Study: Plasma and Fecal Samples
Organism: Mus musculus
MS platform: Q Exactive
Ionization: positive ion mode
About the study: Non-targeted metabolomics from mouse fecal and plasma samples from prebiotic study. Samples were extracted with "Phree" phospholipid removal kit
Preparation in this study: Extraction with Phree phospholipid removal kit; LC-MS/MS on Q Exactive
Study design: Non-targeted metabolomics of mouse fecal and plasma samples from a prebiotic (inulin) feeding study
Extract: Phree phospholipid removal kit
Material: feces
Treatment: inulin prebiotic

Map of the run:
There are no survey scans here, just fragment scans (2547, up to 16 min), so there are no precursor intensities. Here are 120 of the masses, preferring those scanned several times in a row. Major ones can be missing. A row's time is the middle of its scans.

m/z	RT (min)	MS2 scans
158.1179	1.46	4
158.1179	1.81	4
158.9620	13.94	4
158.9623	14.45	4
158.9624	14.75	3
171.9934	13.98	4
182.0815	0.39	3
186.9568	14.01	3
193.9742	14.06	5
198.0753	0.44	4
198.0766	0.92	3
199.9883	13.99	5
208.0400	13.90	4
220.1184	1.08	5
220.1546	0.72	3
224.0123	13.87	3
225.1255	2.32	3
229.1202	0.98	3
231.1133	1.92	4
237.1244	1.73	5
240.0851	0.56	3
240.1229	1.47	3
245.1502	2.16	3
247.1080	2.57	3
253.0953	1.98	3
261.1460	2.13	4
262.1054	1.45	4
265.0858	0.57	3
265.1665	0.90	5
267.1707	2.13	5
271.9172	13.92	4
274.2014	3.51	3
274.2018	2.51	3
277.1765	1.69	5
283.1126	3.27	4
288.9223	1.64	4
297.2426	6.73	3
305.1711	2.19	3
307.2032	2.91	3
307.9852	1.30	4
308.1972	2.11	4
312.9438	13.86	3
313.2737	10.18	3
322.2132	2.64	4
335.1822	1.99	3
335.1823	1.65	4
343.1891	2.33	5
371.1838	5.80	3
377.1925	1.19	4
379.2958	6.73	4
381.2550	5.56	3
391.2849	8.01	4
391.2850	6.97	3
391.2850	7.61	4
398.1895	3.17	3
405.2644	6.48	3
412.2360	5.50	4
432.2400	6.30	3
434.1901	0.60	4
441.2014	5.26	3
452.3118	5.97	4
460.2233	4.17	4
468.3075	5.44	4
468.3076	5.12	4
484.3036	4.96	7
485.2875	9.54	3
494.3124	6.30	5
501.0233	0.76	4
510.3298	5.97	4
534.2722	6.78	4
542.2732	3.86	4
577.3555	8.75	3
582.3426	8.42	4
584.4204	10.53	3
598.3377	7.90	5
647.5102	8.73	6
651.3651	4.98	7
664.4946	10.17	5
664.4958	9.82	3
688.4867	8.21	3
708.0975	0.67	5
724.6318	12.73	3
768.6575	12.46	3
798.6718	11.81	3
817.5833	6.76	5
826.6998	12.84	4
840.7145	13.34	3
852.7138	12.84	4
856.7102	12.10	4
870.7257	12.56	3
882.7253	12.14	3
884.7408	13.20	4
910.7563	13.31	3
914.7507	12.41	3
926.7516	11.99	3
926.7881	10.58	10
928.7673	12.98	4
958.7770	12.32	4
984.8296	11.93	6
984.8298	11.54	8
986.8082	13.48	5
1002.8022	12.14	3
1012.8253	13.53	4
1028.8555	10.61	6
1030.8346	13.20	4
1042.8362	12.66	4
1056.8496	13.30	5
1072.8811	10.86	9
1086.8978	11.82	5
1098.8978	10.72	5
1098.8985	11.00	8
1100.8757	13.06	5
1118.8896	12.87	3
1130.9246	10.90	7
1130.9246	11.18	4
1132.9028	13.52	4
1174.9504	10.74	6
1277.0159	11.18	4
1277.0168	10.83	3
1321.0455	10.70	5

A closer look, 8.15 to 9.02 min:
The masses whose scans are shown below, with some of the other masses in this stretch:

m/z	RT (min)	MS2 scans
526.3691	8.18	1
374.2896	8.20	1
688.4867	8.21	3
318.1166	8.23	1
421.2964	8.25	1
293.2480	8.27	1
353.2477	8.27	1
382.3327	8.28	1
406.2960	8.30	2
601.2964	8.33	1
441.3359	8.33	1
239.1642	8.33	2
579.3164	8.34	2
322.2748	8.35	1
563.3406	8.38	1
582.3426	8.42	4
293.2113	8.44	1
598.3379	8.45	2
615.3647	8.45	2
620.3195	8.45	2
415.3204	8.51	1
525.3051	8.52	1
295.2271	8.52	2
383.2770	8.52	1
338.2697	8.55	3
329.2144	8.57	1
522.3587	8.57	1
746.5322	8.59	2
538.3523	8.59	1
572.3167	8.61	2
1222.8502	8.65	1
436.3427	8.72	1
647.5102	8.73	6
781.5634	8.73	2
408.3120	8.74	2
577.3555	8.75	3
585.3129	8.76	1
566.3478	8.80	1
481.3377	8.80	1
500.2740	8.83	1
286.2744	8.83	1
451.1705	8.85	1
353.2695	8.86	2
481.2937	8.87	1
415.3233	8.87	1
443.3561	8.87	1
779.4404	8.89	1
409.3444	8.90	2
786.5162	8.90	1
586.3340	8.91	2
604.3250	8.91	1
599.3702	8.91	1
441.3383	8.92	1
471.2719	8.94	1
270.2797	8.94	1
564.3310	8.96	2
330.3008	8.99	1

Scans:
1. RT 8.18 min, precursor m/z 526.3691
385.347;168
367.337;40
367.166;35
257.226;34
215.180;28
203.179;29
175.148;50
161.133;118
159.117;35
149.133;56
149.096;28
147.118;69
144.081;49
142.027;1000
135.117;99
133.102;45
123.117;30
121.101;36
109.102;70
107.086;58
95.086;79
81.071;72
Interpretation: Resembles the [M+H]+ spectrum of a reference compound (CC(C)CCCC(C)C1CCC2C3CC=C4CC(OP(=O)(O)OCCN)CCC4(C)C3CCC12C, m/z 510.3707); the precursor differs by +O. So [M+H]+ of C29H52NO5P. Likely change: an extra oxygen (hydroxylated or oxidized form). Treat the relationship as a lead only.
Fragment ions: 81.071: C6H9+ | 95.086: C7H11+ | 107.086: C8H11+ | 109.102: C8H13+ | 121.101: C9H13+ | 123.117: C9H15+ | 133.102: C10H13+ | 135.117: C10H15+ | 142.027: C2H9NO4P+ | 147.118: C11H15+ | 149.096: C10H13O+ | 149.133: C11H17+ | 159.117: C12H15+ | 161.133: C12H17+ | 175.148: C13H19+ | 203.179: C15H23+ | 215.180: C16H23+ | 257.226: C19H29+ | 385.347: C27H45O+ (loss of C2H8NO4P)

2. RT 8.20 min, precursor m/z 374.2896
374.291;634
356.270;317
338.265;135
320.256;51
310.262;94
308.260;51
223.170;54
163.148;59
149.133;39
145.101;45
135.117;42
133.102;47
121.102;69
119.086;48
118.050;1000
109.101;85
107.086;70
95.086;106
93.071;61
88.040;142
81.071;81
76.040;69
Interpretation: Best ion formula, uncertain: C20H40NO5+. Estimated probability 0.63.
Fragment ions: 76.040: C2H6NO2+ | 81.071: C6H9+ | 88.040: C3H6NO2+ | 93.071: C7H9+ | 95.086: C7H11+ | 107.086: C8H11+ | 109.101: C8H13+ | 118.050: C4H8NO3+ | 119.086: C9H11+ | 121.102: C9H13+ | 133.102: C10H13+ | 135.117: C10H15+ | 145.101: C11H13+ | 163.148: C12H19+ | 308.260: C19H34NO2+ | 374.291: precursor

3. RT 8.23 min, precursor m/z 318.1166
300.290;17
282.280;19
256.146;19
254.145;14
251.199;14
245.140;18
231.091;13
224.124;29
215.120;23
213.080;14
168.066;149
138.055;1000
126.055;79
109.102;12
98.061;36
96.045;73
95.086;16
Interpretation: Best ion formula, uncertain: C13H20NO8+. Estimated probability 0.79.
Fragment ions: 96.045: C5H6NO+ | 126.055: C6H8NO2+ (loss of C7H12O6) | 138.055: C7H8NO2+ (loss of C6H12O6) | 168.066: C8H10NO3+ (loss of C5H10O5)

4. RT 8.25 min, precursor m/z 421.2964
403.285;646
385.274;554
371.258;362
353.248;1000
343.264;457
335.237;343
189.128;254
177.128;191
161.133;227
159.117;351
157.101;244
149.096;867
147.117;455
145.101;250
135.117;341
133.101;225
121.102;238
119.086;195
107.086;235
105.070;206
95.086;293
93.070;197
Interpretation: Best formula C25H40O5 as [M+H]+; not identified further.
Fragment ions: 93.070: C7H9+ | 95.086: C7H11+ | 105.070: C8H9+ | 107.086: C8H11+ | 119.086: C9H11+ | 121.102: C9H13+ | 133.101: C10H13+ | 135.117: C10H15+ | 145.101: C11H13+ | 147.117: C11H15+ | 149.096: C10H13O+ | 157.101: C12H13+ | 159.117: C12H15+ | 161.133: C12H17+ | 177.128: C12H17O+ | 189.128: C13H17O+ | 335.237: C24H31O+ | 343.264: C23H35O2+ (loss of C2H6O3) | 353.248: C24H33O2+ | 371.258: C24H35O3+ | 385.274: C25H37O3+ (loss of 2 H2O) | 403.285: C25H39O4+ (loss of H2O)

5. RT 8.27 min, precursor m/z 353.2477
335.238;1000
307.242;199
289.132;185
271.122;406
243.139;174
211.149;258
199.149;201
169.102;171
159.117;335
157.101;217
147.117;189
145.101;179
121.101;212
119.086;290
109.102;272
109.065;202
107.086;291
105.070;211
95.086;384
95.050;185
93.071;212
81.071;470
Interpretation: Losses from the precursor: H2O to 335.238, CH2O2 to 307.242. Fragments with one fitting formula: 169.102 C13H13+, 159.117 C12H15+, 157.101 C12H13+, 147.117 C11H15+, 145.101 C11H13+, 121.101 C9H13+, 119.086 C9H11+, 109.102 C8H13+, 109.065 C7H9O+, 107.086 C8H11+, 105.070 C8H9+, 95.086 C7H11+, 95.050 C6H7O+, 93.071 C7H9+, 81.071 C6H9+.

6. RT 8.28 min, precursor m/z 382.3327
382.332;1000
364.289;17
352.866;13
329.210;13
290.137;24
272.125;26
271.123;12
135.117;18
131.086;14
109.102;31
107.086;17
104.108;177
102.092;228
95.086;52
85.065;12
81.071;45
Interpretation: Composition C23H44NO3+; not identified further. Estimated probability 1.00. Class: Fatty Acyls.
Fragment ions: 81.071: C6H9+ | 85.065: C5H9O+ | 95.086: C7H11+ | 102.092: C5H12NO+ | 104.108: C5H14NO+ | 107.086: C8H11+ | 109.102: C8H13+ | 131.086: C10H11+ | 135.117: C10H15+ | 382.332: precursor

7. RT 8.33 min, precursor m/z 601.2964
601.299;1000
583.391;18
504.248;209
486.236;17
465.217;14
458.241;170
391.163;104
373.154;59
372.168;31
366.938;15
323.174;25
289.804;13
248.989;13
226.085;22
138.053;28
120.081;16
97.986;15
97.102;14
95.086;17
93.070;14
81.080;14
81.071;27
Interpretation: Fragments with one fitting formula: 120.081 C8H10N+, 97.102 C7H13+, 95.086 C7H11+, 93.070 C7H9+, 81.071 C6H9+.

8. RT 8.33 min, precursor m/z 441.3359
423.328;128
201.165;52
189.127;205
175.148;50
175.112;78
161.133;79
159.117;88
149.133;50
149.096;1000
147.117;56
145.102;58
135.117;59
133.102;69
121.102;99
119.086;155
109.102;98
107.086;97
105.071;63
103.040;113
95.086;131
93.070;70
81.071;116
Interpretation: Composition C29H45O3+; not identified further. Estimated probability 0.93. Class: Prenol lipids.
Fragment ions: 81.071: C6H9+ | 93.070: C7H9+ | 95.086: C7H11+ | 103.040: C4H7O3+ | 105.071: C8H9+ | 107.086: C8H11+ | 109.102: C8H13+ | 119.086: C9H11+ | 121.102: C9H13+ | 133.102: C10H13+ | 135.117: C10H15+ | 145.102: C11H13+ | 147.117: C11H15+ | 149.096: C10H13O+ | 149.133: C11H17+ | 159.117: C12H15+ | 161.133: C12H17+ | 175.112: C12H15O+ | 175.148: C13H19+ | 189.127: C13H17O+ | 201.165: C15H21+ | 423.328: C29H43O2+ (loss of H2O)

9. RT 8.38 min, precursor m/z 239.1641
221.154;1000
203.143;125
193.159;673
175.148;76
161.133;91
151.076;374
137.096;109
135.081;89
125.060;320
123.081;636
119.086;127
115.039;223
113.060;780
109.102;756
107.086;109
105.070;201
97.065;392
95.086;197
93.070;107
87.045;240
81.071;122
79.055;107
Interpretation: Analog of 1-methyl-4-(6-methylhept-5-en-2-yl)-2,3-dioxabicyclo[2.2.2]oct-5-ene (CC(C)=CCCC(C)C12C=CC(C)(CC1)OO2); mass difference +1.9793, +O -CH2. Likely C14H22O3, observed as [M+H]+. Treat the relationship as a lead only.
Fragment ions: 79.055: C6H7+ (loss of C8H16O3) | 81.071: C6H9+ (loss of C8H14O3) | 87.045: C4H7O2+ (loss of C10H16O) | 93.070: C7H9+ (loss of C7H14O3) | 95.086: C7H11+ (loss of C7H12O3) | 97.065: C6H9O+ (loss of C8H14O2) | 105.070: C8H9+ (loss of C6H14O3) | 107.086: C8H11+ (loss of C6H12O3) | 109.102: C8H13+ (loss of C6H10O3) | 113.060: C6H9O2+ (loss of C8H14O) | 115.039: C5H7O3+ (loss of C9H16) | 119.086: C9H11+ (loss of C5H12O3) | 123.081: C8H11O+ (loss of C6H12O2) | 125.060: C7H9O2+ (loss of C7H14O) | 135.081: C9H11O+ (loss of C5H12O2) | 137.096: C9H13O+ (loss of C5H10O2) | 161.133: C12H17+ (loss of C2H6O3) | 175.148: C13H19+ (loss of CH2O2 + H2O) | 193.159: C13H21O+ (loss of CH2O2) | 203.143: C14H19O+ (loss of 2 H2O) | 221.154: C14H21O2+ (loss of H2O)

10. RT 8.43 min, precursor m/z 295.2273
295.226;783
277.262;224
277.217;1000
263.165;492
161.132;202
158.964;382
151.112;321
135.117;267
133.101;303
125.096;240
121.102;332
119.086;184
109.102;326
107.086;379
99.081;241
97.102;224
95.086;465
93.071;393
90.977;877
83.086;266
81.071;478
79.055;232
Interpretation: Composition C18H31O3+; not identified further. Estimated probability 1.00.
Fragment ions: 79.055: C6H7+ | 81.071: C6H9+ | 83.086: C6H11+ | 93.071: C7H9+ | 95.086: C7H11+ | 97.102: C7H13+ (loss of C11H18O3) | 99.081: C6H11O+ (loss of C12H20O2) | 107.086: C8H11+ (loss of C10H20O3) | 109.102: C8H13+ (loss of C10H18O3) | 119.086: C9H11+ (loss of C9H20O3) | 121.102: C9H13+ (loss of C9H18O3) | 125.096: C8H13O+ (loss of C10H18O2) | 133.101: C10H13+ (loss of C8H18O3) | 135.117: C10H15+ (loss of C8H16O3) | 151.112: C10H15O+ (loss of C8H16O2) | 161.132: C12H17+ (loss of C6H14O3) | 277.217: C18H29O2+ (loss of H2O) | 295.226: precursor

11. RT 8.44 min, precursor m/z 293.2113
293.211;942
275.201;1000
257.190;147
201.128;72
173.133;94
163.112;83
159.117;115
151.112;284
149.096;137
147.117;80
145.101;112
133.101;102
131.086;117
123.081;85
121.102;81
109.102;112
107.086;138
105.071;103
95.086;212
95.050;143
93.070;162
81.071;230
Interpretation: Likely formula C18H28O3 ([M+H]+, ion C18H29O3+). Estimated probability 0.84. Class: Fatty Acyls.
Fragment ions: 81.071: C6H9+ | 93.070: C7H9+ | 95.050: C6H7O+ (loss of C12H22O2) | 95.086: C7H11+ (loss of C11H18O3) | 105.071: C8H9+ (loss of C10H20O3) | 107.086: C8H11+ (loss of C10H18O3) | 109.102: C8H13+ (loss of C10H16O3) | 121.102: C9H13+ (loss of C9H16O3) | 123.081: C8H11O+ (loss of C10H18O2) | 131.086: C10H11+ (loss of C8H18O3) | 133.101: C10H13+ (loss of C8H16O3) | 145.101: C11H13+ (loss of C7H16O3) | 147.117: C11H15+ (loss of C7H14O3) | 149.096: C10H13O+ (loss of C8H16O2) | 151.112: C10H15O+ (loss of C8H14O2) | 159.117: C12H15+ (loss of C6H14O3) | 163.112: C11H15O+ (loss of C7H14O2) | 173.133: C13H17+ (loss of C5H12O3) | 257.190: C18H25O+ (loss of 2 H2O) | 275.201: C18H27O2+ (loss of H2O) | 293.211: precursor
Chance of each structure for C18H28O3 [M+H]+: FA 18:4+1O, CCC=CCC1C(=O)C=CC1CCCCCCCC(=O)O, p=0.20 | 8-[5-[(E)-hex-1-enyl]furan-2-yl]octanoic acid, CCCCC=Cc1ccc(CCCCCCCC(=O)O)o1, p=0.04 | 10-OPDA, CCC=CCC1C=CC(=O)C1CCCCCCCC(=O)O, p=0.03 | none of these, p=0.73

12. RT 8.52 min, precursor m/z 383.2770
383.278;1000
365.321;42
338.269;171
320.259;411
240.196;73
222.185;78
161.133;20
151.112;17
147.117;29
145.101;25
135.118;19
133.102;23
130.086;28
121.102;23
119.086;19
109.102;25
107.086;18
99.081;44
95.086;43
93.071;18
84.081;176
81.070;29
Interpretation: Fragments with one fitting formula: 147.117 C11H15+, 145.101 C11H13+, 133.102 C10H13+, 121.102 C9H13+, 109.102 C8H13+, 99.081 C6H11O+, 95.086 C7H11+, 84.081 C5H10N+, 81.070 C6H9+.

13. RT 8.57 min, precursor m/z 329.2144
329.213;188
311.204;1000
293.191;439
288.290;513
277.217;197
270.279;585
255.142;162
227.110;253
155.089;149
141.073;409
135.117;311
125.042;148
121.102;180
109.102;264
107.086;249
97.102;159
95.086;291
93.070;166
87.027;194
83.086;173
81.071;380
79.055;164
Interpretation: Best ion formula, uncertain: C18H33O3S+. Estimated probability 0.76.
Fragment ions: 79.055: C6H7+ | 81.071: C6H9+ | 83.086: C6H11+ | 87.027: C4H7S+ | 93.070: C7H9+ | 95.086: C7H11+ | 97.102: C7H13+ | 107.086: C8H11+ | 109.102: C8H13+ | 121.102: C9H13+ | 125.042: C7H9S+ | 135.117: C10H15+ (loss of C8H18O3S) | 141.073: C8H13S+ (loss of C10H20O3) | 155.089: C9H15S+ (loss of C9H18O3) | 227.110: C12H19O2S+ (loss of C6H14O) | 255.142: C14H23O2S+ (loss of C4H10O) | 277.217: C18H29O2+ | 311.204: C18H31O2S+ (loss of H2O) | 329.213: precursor

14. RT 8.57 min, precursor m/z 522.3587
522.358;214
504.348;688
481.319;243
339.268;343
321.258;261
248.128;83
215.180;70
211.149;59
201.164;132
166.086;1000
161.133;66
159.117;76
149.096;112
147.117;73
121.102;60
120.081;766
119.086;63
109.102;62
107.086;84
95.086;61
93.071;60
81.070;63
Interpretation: [M+H-H2O]+, C33H49NO5, CC(CCC(=O)NC(Cc1ccccc1)C(=O)O)C1CCC2C3C(O)CC4CC(O)CCC4(C)C3CCC12C, Phenylalanine conjugated chenodeoxycholic acid [level 2] The isomer Phe-DCA (CC(CCC(=O)NC(Cc1ccccc1)C(=O)O)C1CCC2C3CCC4CC(O)CCC4(C)C3CC(O)C12C) fits about as well.
Fragment ions: 81.070: C6H9+ | 93.071: C7H9+ | 95.086: C7H11+ | 107.086: C8H11+ | 109.102: C8H13+ | 119.086: C9H11+ | 120.081: C8H10N+ | 121.102: C9H13+ | 147.117: C11H15+ | 159.117: C12H15+ | 161.133: C12H17+ | 166.086: C9H12NO2+ | 201.164: C15H21+ | 211.149: C16H19+ | 215.180: C16H23+ | 248.128: C14H18NO3+ | 321.258: C24H33+ | 339.268: C24H35O+ (loss of C9H13NO3) | 504.348: C33H46NO3+ (loss of H2O) | 522.358: precursor

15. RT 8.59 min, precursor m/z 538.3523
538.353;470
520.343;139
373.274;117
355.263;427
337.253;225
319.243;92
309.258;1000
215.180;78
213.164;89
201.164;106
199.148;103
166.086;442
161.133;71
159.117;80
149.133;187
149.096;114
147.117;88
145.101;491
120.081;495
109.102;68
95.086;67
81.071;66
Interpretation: Likely formula C33H47NO5 ([M+H]+, ion C33H48NO5+). Estimated probability 0.92. Class: Steroids and steroid derivatives.
Fragment ions: 81.071: C6H9+ | 95.086: C7H11+ | 109.102: C8H13+ | 120.081: C8H10N+ | 145.101: C11H13+ | 147.117: C11H15+ | 149.096: C10H13O+ | 149.133: C11H17+ | 159.117: C12H15+ | 161.133: C12H17+ | 166.086: C9H12NO2+ | 199.148: C15H19+ | 201.164: C15H21+ | 213.164: C16H21+ | 215.180: C16H23+ | 309.258: C23H33+ | 319.243: C24H31+ | 337.253: C24H33O+ | 355.263: C24H35O2+ (loss of C9H13NO3) | 373.274: C24H37O3+ (loss of C9H11NO2) | 520.343: C33H46NO4+ (loss of H2O) | 538.353: precursor
Chance of each structure for C33H47NO5 [M+H]+: CC(CCC(=O)NC(Cc1ccccc1)C(=O)O)C1CCC2C3CCC4CC(O)CCC4(C)C3CC(=O)C12C (in silico), p=0.17 | none of these, p=0.83

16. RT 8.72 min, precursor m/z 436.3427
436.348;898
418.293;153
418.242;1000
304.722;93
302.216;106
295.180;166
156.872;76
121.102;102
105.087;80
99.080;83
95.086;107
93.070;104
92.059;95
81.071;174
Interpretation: Best ion formula, uncertain: C26H46NO4+.

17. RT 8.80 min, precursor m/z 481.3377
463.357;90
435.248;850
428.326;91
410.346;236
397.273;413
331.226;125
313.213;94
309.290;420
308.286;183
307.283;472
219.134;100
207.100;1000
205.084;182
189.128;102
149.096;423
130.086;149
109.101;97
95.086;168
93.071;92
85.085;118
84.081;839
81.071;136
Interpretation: Fragments with one fitting formula: 109.101 C8H13+, 95.086 C7H11+, 93.071 C7H9+, 84.081 C5H10N+, 81.071 C6H9+.

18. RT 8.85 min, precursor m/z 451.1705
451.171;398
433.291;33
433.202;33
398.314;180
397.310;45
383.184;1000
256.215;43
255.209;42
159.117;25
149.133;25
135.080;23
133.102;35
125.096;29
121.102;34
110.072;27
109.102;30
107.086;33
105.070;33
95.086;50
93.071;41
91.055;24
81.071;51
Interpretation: Fragments with one fitting formula: 95.086 C7H11+, 81.071 C6H9+.

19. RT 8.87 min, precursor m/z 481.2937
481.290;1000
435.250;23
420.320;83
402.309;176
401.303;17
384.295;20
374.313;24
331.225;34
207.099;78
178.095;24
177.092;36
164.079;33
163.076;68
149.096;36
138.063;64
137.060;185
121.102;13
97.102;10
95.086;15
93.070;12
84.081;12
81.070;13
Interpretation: Fragments with one fitting formula: 121.102 C9H13+, 97.102 C7H13+, 95.086 C7H11+, 93.070 C7H9+, 84.081 C5H10N+, 81.070 C6H9+.

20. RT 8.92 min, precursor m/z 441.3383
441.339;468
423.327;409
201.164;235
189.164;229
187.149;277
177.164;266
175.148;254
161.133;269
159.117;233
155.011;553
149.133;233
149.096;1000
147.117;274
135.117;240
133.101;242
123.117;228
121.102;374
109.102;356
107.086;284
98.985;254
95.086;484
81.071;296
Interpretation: Composition C29H45O3+; not identified further. Estimated probability 1.00.
Fragment ions: 81.071: C6H9+ | 95.086: C7H11+ | 107.086: C8H11+ | 109.102: C8H13+ | 121.102: C9H13+ | 123.117: C9H15+ | 133.101: C10H13+ | 135.117: C10H15+ | 147.117: C11H15+ | 149.096: C10H13O+ | 149.133: C11H17+ | 159.117: C12H15+ | 161.133: C12H17+ | 175.148: C13H19+ | 177.164: C13H21+ | 187.149: C14H19+ | 189.164: C14H21+ | 201.164: C15H21+ | 423.327: C29H43O2+ (loss of H2O) | 441.339: precursor

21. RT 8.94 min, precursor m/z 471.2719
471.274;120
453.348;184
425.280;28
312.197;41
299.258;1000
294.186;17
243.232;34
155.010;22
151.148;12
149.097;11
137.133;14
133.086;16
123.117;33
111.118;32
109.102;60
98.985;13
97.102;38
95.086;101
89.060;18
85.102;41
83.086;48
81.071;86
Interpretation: Likely the lipid LPG 15:0 (C21H43O9P, [M+H]+). Estimated probability 0.90.
Fragment ions: 81.071: C6H9+ | 83.086: C6H11+ | 85.102: C6H13+ | 95.086: C7H11+ | 109.102: C8H13+ | 299.258: C18H35O3+ (loss of C3H9O6P) | 471.274: precursor

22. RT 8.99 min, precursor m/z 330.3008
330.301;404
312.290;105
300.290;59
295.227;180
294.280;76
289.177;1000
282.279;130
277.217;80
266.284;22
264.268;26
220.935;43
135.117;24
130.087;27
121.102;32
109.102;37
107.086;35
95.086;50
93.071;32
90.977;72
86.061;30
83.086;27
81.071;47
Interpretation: Best ion formula, uncertain: C19H40NO3+. Some main peaks are unassigned, so the spectrum may be mixed.

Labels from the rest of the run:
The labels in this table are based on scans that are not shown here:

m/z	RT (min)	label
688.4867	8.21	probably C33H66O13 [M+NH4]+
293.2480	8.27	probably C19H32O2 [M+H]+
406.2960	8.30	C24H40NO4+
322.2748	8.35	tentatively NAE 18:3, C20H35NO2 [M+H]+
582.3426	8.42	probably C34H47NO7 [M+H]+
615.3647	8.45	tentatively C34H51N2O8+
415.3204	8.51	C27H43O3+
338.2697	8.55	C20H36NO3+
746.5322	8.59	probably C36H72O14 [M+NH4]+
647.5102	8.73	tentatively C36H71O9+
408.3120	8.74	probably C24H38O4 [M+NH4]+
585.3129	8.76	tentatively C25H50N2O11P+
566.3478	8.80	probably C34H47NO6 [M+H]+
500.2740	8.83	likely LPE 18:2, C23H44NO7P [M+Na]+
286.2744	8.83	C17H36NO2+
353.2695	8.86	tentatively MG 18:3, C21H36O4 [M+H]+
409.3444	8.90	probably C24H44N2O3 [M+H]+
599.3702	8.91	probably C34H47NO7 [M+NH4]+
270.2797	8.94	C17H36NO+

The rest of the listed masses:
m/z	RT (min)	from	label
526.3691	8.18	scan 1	probably C29H52NO5P [M+H]+
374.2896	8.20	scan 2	tentatively C20H40NO5+
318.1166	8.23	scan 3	tentatively C13H20NO8+
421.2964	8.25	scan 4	probably C25H40O5 [M+H]+
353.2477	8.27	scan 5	unassigned
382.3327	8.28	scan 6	C23H44NO3+
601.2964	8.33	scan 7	unassigned
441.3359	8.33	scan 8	C29H45O3+
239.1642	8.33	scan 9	probably C14H22O3 [M+H]+
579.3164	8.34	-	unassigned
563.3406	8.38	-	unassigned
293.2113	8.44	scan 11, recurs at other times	probably C18H28O3 [M+H]+ (perhaps background, or a peak's tail)
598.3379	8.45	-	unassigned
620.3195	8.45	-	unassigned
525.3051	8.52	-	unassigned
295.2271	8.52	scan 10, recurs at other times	C18H31O3+ (perhaps background, or a peak's tail)
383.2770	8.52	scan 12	unassigned
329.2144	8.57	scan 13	tentatively C18H33O3S+
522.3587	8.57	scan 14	putatively Phenylalanine conjugated chenodeoxycholic acid or an isomer, C33H49NO5 [M+H-H2O]+
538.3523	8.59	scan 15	probably C33H47NO5 [M+H]+
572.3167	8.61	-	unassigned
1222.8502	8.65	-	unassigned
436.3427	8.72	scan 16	tentatively C26H46NO4+
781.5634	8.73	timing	probably [2M+H]+ of the molecule that gives 408.3120 (C24H38O4)
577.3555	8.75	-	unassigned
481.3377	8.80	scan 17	unassigned
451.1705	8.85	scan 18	unassigned
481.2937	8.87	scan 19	unassigned
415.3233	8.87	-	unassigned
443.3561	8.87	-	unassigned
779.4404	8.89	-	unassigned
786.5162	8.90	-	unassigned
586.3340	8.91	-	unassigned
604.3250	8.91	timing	probably [M+Na]+ of the molecule that gives 599.3702 (C34H47NO7)
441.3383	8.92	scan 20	C29H45O3+
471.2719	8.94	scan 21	likely LPG 15:0, C21H43O9P [M+H]+
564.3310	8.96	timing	probably [M+H-H2O]+ of the molecule that gives 599.3702 (C34H47NO7)
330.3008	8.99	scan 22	tentatively C19H40NO3+ (the spectrum may be mixed)

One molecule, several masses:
- At 8.74 min, 2 masses probably come from one molecule, C24H38O4: 408.3120 [M+NH4]+ and 781.5634 [2M+H]+.
- At 8.91 min, 3 masses probably come from one molecule, C34H47NO7: 599.3702 [M+NH4]+, 604.3250 [M+Na]+ and 564.3310 [M+H-H2O]+.